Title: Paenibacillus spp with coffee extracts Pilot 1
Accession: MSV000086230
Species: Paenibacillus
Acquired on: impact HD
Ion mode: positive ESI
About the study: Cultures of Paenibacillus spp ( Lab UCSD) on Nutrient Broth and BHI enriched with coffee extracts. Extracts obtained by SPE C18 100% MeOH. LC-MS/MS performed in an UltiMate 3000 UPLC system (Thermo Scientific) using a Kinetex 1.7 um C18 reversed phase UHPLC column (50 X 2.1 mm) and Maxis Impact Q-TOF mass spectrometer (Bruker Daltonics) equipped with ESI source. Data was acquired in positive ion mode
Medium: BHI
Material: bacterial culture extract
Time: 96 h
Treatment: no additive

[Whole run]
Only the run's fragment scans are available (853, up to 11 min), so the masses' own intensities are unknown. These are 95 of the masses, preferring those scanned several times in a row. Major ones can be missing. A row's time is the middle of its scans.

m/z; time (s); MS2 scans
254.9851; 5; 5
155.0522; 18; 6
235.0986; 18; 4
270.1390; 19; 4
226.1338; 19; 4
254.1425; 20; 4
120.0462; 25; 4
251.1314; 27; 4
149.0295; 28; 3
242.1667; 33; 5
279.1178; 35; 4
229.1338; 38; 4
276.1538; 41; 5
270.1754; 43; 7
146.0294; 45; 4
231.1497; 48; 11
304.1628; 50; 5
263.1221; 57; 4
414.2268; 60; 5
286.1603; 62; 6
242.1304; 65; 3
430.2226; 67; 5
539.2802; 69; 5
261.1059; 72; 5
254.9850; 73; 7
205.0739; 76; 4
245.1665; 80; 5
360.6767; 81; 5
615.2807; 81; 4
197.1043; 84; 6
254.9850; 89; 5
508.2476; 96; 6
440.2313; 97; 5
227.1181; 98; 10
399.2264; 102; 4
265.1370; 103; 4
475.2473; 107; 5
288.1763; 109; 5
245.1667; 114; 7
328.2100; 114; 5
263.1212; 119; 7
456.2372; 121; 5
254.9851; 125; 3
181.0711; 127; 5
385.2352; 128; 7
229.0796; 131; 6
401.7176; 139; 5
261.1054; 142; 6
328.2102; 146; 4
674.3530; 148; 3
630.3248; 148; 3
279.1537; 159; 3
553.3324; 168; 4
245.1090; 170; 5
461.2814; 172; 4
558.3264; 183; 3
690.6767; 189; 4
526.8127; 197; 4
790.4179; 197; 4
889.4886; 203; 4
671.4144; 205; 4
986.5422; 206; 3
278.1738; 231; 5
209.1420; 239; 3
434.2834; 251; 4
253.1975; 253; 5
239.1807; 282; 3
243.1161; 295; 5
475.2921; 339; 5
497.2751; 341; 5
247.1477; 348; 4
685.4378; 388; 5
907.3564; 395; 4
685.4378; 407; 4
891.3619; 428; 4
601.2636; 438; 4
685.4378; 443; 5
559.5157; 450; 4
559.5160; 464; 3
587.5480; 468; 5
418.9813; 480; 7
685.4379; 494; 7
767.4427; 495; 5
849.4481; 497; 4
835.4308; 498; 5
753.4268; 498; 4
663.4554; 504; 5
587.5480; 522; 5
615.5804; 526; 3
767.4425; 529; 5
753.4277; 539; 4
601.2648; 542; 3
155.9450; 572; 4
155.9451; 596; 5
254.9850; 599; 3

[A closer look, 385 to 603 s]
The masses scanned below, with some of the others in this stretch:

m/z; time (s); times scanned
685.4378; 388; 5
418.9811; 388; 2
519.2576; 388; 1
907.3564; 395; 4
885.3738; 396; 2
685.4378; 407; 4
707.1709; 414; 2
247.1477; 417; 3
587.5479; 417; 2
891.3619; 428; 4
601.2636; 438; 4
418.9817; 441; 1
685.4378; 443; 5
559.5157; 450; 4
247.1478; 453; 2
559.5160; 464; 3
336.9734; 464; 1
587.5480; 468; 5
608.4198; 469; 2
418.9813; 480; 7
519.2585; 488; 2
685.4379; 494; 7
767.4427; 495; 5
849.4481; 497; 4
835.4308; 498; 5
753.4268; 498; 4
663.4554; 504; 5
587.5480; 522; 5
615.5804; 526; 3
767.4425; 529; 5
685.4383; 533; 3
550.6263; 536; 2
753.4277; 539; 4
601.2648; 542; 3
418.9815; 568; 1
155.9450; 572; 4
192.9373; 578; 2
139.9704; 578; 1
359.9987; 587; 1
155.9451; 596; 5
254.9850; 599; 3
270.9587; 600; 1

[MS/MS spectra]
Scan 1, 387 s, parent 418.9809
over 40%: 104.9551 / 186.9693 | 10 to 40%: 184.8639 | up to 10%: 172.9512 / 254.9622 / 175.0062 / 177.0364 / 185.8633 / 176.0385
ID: Reads as inorganic or metal-containing ion.

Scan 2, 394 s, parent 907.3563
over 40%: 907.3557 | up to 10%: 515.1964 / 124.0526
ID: Ion formula probably C42H60NaO20+. This scan alone may not settle the call.
Peaks: 124.0526 C7H8O2+•; 907.3557 precursor

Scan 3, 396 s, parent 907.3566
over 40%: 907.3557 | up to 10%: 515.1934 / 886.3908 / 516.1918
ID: Ion formula probably C42H60NaO20+. This scan alone may not settle the call.

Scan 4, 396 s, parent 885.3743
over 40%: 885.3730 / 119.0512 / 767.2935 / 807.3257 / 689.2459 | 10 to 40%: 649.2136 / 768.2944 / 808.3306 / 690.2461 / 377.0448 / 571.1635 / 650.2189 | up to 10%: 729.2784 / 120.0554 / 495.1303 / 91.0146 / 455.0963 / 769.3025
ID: Ion formula probably C42H61O20+. Another ion of the same compound would help confirm this.

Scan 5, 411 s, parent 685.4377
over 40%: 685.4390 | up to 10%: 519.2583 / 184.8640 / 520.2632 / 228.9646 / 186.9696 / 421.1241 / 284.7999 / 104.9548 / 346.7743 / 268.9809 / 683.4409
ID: Ion formula probably C42H63NaO4P+. Another ion of the same compound would help confirm this.

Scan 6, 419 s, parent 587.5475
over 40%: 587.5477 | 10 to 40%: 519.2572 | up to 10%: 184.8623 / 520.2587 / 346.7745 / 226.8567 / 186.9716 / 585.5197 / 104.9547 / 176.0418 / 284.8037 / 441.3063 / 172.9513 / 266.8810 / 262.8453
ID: Reads as inorganic or metal-containing ion. This scan alone may not settle the call.

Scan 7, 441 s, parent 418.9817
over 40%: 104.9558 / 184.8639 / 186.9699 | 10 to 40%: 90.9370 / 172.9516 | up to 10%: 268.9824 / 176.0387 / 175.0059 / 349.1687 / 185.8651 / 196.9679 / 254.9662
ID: Reads as inorganic or metal-containing ion.

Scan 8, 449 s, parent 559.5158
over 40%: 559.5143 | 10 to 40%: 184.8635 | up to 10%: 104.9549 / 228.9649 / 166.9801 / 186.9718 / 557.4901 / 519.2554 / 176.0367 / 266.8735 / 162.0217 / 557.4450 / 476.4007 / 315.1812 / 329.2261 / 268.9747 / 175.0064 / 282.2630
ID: Reads as inorganic or metal-containing ion.

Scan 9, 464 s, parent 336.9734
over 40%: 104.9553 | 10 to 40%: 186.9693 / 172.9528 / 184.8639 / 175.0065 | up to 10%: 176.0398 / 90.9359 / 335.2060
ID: Reads as inorganic or metal-containing ion.

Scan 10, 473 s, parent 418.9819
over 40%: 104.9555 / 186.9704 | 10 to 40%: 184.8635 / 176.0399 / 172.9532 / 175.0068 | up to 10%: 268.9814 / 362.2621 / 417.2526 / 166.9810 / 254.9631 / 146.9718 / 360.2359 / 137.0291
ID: Reads as inorganic or metal-containing ion.

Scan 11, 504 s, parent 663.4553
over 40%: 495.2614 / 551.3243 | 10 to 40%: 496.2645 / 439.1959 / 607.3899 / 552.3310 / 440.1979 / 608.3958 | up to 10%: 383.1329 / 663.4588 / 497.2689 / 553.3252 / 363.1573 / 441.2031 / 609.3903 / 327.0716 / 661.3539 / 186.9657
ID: Ion formula probably C42H64O4P+. The call may need more than this one scan.

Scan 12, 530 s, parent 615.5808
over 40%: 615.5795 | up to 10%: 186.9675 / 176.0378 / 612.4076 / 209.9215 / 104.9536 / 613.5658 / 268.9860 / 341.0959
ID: Reads as inorganic or metal-containing ion.

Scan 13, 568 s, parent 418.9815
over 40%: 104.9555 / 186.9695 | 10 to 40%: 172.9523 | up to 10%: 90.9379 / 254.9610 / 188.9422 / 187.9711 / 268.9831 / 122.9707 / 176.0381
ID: Reads as inorganic or metal-containing ion.

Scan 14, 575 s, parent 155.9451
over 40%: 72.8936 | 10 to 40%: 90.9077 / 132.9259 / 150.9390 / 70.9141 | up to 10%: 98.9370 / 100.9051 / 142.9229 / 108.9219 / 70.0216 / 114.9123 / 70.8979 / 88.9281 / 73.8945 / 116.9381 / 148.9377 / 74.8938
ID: Reads as inorganic or metal-containing ion.

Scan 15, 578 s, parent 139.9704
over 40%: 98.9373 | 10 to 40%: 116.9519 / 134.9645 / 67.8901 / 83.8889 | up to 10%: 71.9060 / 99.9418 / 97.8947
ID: Reads as inorganic or metal-containing ion.

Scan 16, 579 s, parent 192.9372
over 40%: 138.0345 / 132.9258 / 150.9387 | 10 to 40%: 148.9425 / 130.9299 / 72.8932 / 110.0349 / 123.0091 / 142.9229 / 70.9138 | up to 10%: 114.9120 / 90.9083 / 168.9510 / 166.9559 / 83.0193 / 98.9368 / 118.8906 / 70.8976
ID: Reads as inorganic or metal-containing ion.

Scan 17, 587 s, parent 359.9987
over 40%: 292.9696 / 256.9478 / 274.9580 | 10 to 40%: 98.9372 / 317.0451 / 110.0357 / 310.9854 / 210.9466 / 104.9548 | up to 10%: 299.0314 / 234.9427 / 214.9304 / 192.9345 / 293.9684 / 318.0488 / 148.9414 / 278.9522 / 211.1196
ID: Reads as inorganic or metal-containing ion.

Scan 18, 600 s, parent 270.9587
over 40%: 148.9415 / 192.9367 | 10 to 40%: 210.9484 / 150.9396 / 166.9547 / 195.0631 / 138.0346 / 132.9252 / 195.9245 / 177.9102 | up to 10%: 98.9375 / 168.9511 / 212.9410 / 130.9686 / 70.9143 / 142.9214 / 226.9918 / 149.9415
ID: Reads as inorganic or metal-containing ion.

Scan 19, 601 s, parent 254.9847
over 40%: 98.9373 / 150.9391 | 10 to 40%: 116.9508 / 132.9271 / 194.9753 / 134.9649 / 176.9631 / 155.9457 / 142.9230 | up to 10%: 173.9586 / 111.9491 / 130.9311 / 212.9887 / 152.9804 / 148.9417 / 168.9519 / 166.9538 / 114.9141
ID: Reads as inorganic or metal-containing ion.

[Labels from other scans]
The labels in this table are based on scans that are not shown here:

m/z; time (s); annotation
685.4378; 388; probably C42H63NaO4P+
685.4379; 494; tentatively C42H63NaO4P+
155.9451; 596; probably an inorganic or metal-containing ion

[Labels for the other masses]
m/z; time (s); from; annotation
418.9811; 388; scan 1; probably an inorganic or metal-containing ion
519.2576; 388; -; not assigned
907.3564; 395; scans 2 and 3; tentatively C42H60NaO20+
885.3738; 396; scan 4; tentatively C42H61O20+
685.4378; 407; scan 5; tentatively C42H63NaO4P+
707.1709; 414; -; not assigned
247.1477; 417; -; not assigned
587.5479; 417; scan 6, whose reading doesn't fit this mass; not assigned
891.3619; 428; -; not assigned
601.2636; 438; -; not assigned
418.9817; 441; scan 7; probably an inorganic or metal-containing ion
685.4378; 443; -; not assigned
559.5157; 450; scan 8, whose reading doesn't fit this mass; not assigned
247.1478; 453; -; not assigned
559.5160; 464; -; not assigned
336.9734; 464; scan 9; probably an inorganic or metal-containing ion
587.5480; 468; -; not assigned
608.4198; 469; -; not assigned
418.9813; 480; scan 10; probably an inorganic or metal-containing ion
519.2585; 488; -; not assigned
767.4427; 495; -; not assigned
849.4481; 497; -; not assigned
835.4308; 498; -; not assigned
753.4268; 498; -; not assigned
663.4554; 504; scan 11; tentatively C42H64O4P+
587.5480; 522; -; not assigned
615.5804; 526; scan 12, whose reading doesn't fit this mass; not assigned
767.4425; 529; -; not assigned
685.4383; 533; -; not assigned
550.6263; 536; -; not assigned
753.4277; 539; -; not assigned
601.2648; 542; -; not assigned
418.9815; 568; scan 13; probably an inorganic or metal-containing ion
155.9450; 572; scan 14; probably an inorganic or metal-containing ion
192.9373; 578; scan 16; probably an inorganic or metal-containing ion
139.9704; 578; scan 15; probably an inorganic or metal-containing ion
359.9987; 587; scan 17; probably an inorganic or metal-containing ion
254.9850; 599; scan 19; probably an inorganic or metal-containing ion
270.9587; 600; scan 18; probably an inorganic or metal-containing ion